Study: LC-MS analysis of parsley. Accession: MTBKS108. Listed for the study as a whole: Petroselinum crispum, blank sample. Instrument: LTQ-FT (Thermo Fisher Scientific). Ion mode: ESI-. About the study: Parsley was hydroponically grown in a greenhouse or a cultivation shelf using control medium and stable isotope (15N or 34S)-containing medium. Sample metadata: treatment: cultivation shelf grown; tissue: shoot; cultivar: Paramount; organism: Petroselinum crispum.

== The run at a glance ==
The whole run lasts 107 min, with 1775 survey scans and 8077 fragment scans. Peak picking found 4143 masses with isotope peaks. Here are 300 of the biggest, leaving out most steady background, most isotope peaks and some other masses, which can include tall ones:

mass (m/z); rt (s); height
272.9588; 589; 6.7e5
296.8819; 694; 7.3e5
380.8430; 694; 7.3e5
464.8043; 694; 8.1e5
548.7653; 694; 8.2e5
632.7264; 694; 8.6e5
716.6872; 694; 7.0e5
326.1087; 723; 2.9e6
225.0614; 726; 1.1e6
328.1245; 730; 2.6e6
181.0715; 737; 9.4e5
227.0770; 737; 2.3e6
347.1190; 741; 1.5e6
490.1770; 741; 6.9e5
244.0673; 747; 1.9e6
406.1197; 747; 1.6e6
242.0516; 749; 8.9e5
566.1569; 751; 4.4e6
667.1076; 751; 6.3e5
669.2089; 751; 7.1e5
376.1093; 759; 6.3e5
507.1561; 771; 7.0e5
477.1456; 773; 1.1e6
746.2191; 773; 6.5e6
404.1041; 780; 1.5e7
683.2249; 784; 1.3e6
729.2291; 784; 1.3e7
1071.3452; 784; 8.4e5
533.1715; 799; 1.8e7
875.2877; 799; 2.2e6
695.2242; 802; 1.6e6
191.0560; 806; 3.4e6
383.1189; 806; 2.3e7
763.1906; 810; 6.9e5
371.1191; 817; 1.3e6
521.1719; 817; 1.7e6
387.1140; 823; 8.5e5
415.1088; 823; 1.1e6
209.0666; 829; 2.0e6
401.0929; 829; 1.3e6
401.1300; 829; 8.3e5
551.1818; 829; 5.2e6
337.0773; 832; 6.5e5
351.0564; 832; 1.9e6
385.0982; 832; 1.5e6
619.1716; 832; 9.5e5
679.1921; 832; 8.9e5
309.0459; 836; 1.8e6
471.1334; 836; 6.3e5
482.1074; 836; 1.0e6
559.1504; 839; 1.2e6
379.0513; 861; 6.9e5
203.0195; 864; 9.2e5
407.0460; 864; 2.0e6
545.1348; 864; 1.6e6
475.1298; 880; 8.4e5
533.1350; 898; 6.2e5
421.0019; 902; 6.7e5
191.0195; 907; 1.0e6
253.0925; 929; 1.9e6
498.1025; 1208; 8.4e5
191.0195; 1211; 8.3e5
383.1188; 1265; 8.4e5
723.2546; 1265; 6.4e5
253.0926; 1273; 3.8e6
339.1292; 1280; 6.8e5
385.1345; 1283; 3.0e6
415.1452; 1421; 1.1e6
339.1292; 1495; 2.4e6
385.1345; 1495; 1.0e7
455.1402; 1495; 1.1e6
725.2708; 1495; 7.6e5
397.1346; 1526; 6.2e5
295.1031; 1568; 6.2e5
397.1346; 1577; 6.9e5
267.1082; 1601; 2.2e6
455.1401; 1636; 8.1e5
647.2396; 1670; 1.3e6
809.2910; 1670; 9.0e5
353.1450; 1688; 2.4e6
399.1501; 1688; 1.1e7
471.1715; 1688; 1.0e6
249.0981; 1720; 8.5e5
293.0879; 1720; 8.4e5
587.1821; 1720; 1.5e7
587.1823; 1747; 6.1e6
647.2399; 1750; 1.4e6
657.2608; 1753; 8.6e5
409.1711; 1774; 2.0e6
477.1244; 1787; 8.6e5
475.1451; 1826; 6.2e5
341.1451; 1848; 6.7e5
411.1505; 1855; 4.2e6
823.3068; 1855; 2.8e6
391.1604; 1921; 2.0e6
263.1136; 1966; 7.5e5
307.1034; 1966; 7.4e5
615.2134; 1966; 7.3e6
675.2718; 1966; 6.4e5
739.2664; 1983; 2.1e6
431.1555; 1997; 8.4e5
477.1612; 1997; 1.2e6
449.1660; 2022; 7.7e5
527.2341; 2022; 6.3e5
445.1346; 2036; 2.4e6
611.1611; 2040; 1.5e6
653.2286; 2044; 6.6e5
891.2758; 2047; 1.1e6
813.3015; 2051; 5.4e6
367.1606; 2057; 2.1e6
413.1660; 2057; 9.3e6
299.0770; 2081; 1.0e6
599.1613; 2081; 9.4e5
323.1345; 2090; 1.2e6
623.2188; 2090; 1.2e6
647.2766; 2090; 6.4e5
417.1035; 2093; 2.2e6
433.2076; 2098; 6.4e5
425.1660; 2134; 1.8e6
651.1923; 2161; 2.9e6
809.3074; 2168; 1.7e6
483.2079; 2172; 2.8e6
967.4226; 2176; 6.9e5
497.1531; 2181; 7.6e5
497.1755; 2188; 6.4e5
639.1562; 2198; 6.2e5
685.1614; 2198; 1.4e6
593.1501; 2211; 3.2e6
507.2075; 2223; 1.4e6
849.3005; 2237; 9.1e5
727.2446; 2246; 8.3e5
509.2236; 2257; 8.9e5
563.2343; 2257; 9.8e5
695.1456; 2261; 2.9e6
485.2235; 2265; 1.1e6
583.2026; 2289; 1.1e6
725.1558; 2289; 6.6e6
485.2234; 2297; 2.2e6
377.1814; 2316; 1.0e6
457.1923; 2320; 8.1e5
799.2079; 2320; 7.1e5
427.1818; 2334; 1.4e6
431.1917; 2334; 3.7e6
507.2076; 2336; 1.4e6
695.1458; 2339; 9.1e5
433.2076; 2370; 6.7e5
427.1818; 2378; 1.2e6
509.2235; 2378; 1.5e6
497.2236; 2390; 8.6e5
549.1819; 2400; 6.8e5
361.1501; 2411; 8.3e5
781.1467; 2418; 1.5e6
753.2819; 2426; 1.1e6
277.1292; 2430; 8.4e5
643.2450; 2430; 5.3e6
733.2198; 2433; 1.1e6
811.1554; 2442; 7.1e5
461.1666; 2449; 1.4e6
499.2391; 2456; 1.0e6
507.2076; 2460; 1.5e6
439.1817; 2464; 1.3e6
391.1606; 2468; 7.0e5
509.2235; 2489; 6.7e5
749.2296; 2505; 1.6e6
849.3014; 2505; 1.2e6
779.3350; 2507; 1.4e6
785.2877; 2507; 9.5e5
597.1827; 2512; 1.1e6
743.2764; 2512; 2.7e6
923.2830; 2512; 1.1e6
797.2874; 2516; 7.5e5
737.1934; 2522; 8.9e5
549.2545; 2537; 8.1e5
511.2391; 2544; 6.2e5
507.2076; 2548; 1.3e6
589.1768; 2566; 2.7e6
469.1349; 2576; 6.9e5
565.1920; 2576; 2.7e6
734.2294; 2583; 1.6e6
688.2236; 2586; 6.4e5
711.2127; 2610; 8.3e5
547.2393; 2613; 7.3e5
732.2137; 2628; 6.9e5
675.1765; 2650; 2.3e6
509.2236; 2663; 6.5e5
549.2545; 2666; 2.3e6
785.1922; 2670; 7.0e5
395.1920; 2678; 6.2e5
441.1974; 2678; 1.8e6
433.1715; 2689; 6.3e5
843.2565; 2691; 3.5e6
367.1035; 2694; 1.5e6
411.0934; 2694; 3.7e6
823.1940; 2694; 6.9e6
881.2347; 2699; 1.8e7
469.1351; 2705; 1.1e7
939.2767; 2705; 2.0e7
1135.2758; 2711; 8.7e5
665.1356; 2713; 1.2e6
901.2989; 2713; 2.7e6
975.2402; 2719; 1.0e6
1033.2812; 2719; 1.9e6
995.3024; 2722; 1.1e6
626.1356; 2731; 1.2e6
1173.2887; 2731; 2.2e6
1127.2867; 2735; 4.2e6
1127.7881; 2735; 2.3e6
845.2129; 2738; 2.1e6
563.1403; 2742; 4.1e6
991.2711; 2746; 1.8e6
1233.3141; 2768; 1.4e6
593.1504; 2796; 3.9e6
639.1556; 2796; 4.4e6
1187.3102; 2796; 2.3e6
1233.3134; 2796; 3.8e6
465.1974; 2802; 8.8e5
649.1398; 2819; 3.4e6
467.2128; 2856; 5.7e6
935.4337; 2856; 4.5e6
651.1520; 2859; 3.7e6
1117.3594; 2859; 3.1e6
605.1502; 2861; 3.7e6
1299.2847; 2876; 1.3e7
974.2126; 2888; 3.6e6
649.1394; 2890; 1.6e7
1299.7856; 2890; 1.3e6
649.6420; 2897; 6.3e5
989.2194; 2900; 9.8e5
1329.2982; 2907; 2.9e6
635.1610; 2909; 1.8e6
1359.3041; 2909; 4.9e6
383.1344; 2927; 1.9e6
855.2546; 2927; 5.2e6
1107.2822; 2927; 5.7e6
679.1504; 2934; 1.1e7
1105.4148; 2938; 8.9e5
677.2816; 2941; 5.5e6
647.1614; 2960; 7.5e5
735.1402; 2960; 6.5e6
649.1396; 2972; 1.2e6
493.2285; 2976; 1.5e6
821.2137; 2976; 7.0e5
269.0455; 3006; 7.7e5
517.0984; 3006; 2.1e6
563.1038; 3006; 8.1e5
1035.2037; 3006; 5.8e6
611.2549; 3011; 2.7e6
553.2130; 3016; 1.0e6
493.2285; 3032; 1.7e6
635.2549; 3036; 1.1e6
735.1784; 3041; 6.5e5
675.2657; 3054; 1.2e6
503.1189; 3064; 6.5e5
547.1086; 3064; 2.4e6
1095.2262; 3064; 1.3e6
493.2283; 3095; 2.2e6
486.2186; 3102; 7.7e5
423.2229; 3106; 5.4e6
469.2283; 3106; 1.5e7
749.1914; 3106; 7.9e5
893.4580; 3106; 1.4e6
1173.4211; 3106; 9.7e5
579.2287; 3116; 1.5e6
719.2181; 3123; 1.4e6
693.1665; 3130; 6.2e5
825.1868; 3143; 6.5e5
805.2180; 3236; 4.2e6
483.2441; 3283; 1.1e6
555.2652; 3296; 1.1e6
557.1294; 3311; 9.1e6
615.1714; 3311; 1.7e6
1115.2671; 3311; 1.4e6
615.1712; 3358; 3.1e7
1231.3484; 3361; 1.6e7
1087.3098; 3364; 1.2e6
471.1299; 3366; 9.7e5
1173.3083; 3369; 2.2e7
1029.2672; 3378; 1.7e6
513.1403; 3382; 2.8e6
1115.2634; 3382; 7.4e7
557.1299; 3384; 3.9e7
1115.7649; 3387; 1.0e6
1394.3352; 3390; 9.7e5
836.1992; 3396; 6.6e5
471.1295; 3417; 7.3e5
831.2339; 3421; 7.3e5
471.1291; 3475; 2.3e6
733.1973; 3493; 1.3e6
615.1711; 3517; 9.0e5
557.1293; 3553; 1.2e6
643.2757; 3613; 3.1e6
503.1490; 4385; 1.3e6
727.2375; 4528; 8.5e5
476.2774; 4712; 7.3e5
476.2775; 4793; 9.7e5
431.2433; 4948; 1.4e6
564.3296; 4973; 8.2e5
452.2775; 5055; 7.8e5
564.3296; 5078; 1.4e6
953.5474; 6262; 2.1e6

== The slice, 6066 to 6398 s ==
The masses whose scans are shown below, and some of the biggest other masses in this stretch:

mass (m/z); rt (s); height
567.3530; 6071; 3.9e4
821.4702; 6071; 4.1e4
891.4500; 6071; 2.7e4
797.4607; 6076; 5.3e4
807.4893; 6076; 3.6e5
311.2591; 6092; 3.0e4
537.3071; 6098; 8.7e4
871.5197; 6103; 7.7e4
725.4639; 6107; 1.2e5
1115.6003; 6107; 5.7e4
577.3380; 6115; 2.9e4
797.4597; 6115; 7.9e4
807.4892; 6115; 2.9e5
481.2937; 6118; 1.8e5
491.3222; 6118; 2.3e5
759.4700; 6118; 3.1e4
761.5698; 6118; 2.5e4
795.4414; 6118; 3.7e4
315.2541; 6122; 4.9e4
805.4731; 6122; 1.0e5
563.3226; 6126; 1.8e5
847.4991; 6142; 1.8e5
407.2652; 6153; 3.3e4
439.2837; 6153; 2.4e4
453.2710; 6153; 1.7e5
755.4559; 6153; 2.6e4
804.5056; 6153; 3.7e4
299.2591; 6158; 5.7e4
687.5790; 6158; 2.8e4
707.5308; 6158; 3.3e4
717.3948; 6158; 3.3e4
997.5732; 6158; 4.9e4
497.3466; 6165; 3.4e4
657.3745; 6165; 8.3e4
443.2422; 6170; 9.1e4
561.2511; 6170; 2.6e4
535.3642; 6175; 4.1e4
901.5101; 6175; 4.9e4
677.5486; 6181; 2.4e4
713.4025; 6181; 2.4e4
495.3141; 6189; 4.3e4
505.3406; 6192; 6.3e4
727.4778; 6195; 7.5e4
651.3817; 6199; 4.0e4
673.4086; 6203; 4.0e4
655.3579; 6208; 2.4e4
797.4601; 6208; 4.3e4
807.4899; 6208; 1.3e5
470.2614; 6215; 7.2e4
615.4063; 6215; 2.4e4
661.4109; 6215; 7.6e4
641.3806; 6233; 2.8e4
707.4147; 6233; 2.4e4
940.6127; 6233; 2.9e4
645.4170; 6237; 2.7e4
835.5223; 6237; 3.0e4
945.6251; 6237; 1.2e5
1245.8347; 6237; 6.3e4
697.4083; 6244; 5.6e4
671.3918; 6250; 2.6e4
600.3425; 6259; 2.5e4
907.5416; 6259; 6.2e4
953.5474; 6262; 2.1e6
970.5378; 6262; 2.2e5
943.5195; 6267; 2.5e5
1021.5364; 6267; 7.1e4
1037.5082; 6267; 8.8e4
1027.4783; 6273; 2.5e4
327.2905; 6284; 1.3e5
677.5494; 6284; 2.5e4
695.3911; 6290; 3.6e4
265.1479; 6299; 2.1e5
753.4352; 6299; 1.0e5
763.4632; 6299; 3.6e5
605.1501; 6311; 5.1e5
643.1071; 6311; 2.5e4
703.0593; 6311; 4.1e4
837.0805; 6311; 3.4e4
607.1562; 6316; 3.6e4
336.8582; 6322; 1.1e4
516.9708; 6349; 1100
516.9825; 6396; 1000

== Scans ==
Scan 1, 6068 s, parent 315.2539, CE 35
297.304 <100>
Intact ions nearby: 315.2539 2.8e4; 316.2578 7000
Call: Tentative composition C18H35O4-. Some main peaks are unassigned, so the spectrum may be mixed.

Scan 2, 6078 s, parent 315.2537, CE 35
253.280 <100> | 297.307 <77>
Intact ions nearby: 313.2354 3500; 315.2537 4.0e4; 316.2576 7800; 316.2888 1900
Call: Tentative composition C18H35O4-. Some main peaks are unassigned, so the spectrum may be mixed.

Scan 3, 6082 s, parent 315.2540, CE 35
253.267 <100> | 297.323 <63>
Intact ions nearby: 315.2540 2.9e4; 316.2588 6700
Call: Tentative composition C18H35O4-. This ion alone may not settle the call. Some main peaks are unassigned, so the spectrum may be mixed.

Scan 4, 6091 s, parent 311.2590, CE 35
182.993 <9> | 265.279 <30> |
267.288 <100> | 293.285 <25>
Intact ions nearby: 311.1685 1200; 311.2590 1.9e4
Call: Ion formula C19H35O3-; adduct and structure open. This scan alone may not settle the call. Some main peaks are unassigned, so the spectrum may be mixed.

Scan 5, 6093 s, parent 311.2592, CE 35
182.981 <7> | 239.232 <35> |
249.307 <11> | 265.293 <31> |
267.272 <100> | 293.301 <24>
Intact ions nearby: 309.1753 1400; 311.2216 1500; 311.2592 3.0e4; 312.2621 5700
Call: Tentative composition C19H35O3-. Some main peaks are unassigned, so the spectrum may be mixed.

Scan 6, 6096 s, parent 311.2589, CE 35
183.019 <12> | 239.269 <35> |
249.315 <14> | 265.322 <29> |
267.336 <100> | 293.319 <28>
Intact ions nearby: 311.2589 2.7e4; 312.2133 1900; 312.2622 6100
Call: Tentative composition C19H35O3-. Some main peaks are unassigned, so the spectrum may be mixed.

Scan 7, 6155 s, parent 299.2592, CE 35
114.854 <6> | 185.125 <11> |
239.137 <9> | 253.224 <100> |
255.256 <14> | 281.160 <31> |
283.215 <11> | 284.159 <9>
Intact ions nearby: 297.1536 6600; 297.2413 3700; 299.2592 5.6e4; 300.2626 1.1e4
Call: Tentative composition C18H35O3-. Some main peaks are unassigned, so the spectrum may be mixed.

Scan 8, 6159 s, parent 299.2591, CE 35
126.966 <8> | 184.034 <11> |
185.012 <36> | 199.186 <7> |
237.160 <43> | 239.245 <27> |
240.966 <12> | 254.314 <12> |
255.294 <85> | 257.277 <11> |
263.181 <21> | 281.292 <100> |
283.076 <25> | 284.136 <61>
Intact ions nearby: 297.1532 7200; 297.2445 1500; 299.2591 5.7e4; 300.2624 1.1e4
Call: Tentative composition C18H35O3-. Some main peaks are unassigned, so the spectrum may be mixed.

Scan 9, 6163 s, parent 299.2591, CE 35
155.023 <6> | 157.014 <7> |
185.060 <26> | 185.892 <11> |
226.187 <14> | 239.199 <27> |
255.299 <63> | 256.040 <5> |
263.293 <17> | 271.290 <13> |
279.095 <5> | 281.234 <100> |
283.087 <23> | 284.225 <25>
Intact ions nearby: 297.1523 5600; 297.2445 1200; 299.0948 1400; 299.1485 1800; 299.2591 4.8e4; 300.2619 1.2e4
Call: Tentative composition C18H35O3-. Some main peaks are unassigned, so the spectrum may be mixed.

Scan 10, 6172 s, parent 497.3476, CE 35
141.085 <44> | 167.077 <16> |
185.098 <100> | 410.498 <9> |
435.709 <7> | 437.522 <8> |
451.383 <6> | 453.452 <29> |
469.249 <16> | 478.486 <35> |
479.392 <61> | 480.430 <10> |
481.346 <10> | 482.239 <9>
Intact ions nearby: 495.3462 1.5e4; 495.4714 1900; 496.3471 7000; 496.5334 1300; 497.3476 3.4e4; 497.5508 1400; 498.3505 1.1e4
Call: Tentative composition C28H49O7-. Some main peaks are unassigned, so the spectrum may be mixed.

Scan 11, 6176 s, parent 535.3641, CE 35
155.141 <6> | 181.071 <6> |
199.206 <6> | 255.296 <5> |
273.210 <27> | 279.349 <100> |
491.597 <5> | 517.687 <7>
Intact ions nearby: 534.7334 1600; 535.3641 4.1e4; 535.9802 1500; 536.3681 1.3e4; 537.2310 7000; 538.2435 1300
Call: Tentative composition C31H51O7-. This scan alone may not settle the call. Some main peaks are unassigned, so the spectrum may be mixed.

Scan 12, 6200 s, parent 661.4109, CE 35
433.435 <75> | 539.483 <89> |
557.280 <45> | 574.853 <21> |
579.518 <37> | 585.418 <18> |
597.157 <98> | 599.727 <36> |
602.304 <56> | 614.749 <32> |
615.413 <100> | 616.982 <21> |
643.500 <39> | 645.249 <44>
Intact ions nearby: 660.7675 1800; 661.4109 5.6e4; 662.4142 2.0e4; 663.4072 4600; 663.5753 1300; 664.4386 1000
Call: Tentative composition C41H57O7-. Some main peaks are unassigned, so the spectrum may be mixed.

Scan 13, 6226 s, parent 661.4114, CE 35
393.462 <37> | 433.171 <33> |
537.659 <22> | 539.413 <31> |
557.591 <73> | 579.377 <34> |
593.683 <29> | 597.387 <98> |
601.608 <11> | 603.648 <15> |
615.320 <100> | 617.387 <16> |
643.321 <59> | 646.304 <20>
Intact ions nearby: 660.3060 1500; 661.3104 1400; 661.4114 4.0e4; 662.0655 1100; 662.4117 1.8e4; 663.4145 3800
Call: Tentative composition C41H57O7-. Some main peaks are unassigned, so the spectrum may be mixed.

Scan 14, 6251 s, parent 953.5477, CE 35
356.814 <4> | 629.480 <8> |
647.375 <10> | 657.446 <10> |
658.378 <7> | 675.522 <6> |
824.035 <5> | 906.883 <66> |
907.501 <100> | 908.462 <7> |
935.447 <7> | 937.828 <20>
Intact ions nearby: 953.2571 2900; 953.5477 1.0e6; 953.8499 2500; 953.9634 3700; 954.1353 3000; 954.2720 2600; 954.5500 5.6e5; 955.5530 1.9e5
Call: Tentative composition C50H81O17-.

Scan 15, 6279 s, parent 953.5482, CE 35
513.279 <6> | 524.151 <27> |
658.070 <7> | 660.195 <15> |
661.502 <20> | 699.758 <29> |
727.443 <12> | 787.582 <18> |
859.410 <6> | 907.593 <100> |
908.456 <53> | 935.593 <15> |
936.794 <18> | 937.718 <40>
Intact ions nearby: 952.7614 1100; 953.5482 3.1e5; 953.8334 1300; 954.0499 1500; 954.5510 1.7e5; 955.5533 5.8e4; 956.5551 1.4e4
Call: Tentative composition C50H81O17-. Some main peaks are unassigned, so the spectrum may be mixed.

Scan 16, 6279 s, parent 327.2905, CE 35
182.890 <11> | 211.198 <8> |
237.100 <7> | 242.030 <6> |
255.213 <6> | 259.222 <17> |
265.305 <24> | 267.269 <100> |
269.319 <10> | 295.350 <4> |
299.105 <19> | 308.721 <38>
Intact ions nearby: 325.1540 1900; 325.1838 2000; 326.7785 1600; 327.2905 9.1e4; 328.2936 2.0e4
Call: Ion formula C20H39O3-; adduct and structure open. Some main peaks are unassigned, so the spectrum may be mixed.

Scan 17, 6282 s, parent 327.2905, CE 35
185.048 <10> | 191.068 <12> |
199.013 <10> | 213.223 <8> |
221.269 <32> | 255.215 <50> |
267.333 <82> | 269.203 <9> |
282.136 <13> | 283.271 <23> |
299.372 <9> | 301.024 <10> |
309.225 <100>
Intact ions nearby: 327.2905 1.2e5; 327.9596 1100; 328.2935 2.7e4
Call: Tentative composition C20H39O3-. Some main peaks are unassigned, so the spectrum may be mixed.

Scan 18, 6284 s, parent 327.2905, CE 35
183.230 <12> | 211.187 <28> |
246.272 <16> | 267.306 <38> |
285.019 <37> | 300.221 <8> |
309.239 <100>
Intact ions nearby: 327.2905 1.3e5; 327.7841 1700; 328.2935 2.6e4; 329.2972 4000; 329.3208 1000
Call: Tentative composition C20H39O3-. Some main peaks are unassigned, so the spectrum may be mixed.

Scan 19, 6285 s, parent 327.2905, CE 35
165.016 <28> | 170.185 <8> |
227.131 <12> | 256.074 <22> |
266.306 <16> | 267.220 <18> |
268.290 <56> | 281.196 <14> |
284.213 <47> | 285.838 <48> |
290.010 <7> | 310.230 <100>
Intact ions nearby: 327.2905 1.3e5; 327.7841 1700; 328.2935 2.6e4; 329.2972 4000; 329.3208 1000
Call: Tentative composition C20H39O3-. Some main peaks are unassigned, so the spectrum may be mixed.

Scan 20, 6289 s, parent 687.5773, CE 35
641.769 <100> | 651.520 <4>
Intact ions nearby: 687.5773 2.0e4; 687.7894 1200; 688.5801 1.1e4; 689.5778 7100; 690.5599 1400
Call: Likely inorganic or metal-containing ion.

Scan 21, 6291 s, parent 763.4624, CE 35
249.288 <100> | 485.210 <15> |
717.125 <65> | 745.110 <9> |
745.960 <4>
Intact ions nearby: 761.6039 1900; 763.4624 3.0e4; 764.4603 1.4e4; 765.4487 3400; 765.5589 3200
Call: Tentative composition C42H67O12-. This scan alone may not settle the call. Some main peaks are unassigned, so the spectrum may be mixed.

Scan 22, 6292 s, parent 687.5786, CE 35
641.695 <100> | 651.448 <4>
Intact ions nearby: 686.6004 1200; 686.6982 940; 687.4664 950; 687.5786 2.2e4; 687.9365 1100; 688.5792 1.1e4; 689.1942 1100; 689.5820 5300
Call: Likely inorganic or metal-containing ion.

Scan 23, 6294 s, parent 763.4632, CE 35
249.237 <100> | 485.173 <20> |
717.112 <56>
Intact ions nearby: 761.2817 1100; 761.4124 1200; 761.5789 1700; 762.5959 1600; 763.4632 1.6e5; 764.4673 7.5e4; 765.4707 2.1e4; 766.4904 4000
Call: Tentative composition C42H67O12-. This scan alone may not settle the call. Some main peaks are unassigned, so the spectrum may be mixed.

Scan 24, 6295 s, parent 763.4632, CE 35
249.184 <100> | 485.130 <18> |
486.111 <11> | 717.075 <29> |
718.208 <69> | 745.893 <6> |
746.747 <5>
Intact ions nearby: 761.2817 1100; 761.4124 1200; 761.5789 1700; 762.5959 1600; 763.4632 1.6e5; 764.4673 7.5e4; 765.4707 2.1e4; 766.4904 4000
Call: Ion formula C42H67O12-; adduct and structure open. This scan alone may not settle the call. Some main peaks are unassigned, so the spectrum may be mixed.

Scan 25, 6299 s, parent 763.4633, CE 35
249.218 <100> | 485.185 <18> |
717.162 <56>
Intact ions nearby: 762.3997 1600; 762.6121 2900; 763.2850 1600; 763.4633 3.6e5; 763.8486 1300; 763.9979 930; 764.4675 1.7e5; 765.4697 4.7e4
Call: Tentative composition C42H67O12-. This scan alone may not settle the call. Some main peaks are unassigned, so the spectrum may be mixed.

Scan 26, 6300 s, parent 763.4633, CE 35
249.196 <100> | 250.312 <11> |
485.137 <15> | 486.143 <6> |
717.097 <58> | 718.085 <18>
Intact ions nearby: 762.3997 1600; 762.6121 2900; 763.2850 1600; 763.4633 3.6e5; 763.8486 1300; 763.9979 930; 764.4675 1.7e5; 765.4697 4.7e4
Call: Tentative composition C42H67O12-. This scan alone may not settle the call. Some main peaks are unassigned, so the spectrum may be mixed.

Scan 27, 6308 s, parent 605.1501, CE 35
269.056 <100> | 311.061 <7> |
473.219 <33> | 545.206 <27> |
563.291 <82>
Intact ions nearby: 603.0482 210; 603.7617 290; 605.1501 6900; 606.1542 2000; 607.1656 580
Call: Tentative composition C28H29O15-. This scan alone may not settle the call. Some main peaks are unassigned, so the spectrum may be mixed.

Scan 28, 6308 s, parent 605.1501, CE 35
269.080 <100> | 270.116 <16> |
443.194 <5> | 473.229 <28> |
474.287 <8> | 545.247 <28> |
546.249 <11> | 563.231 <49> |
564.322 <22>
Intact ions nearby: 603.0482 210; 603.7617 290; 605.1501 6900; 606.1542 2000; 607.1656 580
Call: Tentative composition C28H29O15-. This scan alone may not settle the call. Some main peaks are unassigned, so the spectrum may be mixed.

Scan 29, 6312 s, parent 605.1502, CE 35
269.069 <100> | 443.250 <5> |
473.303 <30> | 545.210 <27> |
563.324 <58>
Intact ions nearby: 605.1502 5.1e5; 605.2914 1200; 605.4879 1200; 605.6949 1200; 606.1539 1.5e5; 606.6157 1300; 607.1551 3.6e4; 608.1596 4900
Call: Tentative composition C28H29O15-. This scan alone may not settle the call. Some main peaks are unassigned, so the spectrum may be mixed.

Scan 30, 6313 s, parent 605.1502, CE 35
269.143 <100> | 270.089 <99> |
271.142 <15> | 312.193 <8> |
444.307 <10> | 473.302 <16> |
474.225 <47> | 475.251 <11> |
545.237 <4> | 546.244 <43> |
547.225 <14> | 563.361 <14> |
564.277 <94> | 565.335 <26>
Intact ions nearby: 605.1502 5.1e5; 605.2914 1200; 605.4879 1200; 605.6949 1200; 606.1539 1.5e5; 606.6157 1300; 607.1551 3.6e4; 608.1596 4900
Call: Tentative composition C28H29O15-. This scan alone may not settle the call. Some main peaks are unassigned, so the spectrum may be mixed.

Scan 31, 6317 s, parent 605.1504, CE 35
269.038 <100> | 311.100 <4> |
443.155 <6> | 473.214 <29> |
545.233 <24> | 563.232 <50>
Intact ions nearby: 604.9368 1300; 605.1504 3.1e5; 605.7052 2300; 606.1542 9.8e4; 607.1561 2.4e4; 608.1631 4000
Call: Tentative composition C28H29O15-. This scan alone may not settle the call. Some main peaks are unassigned, so the spectrum may be mixed.

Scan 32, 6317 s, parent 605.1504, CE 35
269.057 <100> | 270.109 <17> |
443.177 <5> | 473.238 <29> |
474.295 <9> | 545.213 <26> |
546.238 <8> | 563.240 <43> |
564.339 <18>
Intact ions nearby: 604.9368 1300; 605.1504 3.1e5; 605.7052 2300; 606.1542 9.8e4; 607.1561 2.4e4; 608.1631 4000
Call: Tentative composition C28H29O15-. This scan alone may not settle the call. Some main peaks are unassigned, so the spectrum may be mixed.

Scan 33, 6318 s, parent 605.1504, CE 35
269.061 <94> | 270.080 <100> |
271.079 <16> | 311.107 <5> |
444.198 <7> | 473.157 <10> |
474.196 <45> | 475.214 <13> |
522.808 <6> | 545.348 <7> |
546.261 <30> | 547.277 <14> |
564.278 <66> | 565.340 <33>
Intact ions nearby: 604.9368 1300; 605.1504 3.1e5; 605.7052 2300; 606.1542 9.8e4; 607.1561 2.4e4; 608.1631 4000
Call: Tentative composition C28H29O15-. Some main peaks are unassigned, so the spectrum may be mixed.

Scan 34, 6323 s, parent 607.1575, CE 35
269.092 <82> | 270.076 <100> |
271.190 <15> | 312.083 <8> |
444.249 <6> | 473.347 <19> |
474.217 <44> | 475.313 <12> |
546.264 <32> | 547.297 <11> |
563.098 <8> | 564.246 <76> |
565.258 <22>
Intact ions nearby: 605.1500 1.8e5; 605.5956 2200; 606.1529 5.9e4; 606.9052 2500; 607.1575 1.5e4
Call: Tentative composition C28H29O15-. What was isolated is the M+2 isotope of that ion.

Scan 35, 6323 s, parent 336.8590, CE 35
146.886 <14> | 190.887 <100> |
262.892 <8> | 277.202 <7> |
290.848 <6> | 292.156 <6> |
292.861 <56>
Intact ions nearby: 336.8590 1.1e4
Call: Likely inorganic or metal-containing ion.

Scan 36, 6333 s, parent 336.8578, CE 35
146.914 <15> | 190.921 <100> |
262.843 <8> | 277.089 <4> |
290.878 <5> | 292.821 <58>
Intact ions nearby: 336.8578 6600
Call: Likely inorganic or metal-containing ion.

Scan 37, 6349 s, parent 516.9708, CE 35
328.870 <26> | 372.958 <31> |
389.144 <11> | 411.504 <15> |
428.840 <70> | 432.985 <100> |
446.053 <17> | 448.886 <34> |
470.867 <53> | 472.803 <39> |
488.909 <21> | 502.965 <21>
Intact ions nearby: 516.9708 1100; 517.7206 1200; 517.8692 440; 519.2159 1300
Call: Likely inorganic or metal-containing ion. The spectrum may be mixed.

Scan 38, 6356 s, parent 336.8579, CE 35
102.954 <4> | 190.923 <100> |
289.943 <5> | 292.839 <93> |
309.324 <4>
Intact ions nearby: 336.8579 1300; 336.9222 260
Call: Likely inorganic or metal-containing ion.

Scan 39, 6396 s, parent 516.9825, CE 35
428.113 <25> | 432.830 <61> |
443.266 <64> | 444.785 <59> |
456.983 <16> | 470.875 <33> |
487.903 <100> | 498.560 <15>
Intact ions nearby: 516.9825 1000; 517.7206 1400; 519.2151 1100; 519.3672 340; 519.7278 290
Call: Likely inorganic or metal-containing ion. The spectrum may be mixed.

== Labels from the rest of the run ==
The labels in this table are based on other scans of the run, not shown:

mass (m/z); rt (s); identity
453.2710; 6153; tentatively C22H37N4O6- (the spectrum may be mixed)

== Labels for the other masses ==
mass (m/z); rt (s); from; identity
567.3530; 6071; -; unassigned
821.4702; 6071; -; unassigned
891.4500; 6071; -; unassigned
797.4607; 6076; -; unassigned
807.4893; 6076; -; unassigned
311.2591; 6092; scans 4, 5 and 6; probably C19H35O3- (the spectrum may be mixed)
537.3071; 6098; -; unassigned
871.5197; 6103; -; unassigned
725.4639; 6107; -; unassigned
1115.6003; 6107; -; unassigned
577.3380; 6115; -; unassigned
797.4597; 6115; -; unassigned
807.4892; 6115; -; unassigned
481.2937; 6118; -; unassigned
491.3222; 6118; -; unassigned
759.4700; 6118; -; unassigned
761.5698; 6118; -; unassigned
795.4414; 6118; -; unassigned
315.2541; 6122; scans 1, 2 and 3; tentatively C18H35O4- (the spectrum may be mixed)
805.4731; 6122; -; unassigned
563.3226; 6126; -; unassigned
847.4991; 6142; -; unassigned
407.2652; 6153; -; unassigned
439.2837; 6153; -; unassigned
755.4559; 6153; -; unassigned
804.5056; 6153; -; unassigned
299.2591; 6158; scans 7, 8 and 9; tentatively C18H35O3- (the spectrum may be mixed)
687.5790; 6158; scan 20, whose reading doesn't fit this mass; unassigned
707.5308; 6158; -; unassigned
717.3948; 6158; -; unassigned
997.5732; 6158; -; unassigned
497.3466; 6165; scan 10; tentatively C28H49O7- (the spectrum may be mixed)
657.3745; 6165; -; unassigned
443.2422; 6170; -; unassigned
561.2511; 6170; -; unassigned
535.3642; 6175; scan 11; tentatively C31H51O7- (the spectrum may be mixed)
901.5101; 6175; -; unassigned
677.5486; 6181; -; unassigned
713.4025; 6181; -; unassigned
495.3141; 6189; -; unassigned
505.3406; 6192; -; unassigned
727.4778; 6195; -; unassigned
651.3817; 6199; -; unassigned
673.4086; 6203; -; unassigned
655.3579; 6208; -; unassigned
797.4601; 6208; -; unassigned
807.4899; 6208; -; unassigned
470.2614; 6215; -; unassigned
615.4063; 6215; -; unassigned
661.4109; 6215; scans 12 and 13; tentatively C41H57O7- (the spectrum may be mixed)
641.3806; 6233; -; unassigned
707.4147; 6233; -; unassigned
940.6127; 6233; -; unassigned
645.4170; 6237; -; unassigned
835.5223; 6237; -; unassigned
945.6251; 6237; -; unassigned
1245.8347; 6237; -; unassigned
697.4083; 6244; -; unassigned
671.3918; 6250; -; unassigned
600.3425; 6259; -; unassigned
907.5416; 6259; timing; probably [M-H]- of the molecule that gives 953.5474 (tentatively C49H80O15)
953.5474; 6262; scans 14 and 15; tentatively C50H81O17-, which with 907.5416, 943.5195, 970.5378 and 1021.5364 fits [M+HCOO]- of C49H80O15
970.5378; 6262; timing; probably [M+NO3]- of the molecule that gives 953.5474 (tentatively C49H80O15)
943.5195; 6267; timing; probably [M+Cl]- of the molecule that gives 953.5474 (tentatively C49H80O15)
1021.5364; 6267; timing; probably [M+HCOO+HCOONa]- of the molecule that gives 953.5474 (tentatively C49H80O15)
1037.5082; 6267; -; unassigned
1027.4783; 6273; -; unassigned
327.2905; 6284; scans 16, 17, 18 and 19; probably C20H39O3- (the spectrum may be mixed)
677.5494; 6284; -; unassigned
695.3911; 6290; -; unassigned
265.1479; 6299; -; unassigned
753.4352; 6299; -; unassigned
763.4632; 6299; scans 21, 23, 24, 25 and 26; tentatively C42H67O12- (the spectrum may be mixed)
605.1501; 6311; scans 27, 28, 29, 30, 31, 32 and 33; tentatively C28H29O15- (the spectrum may be mixed)
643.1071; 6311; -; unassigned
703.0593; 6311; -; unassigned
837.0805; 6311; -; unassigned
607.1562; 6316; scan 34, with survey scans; probably an isotope peak of 605.1501
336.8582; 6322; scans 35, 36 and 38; probably an inorganic or metal-containing ion
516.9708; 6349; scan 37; probably an inorganic or metal-containing ion
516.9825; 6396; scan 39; probably an inorganic or metal-containing ion

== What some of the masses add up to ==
- At 6262 s, 5 masses probably come from one molecule, C49H80O15: 953.5474 [M+HCOO]-, 907.5416 [M-H]-, 943.5195 [M+Cl]-, 970.5378 [M+NO3]- and 1021.5364 [M+HCOO+HCOONa]-.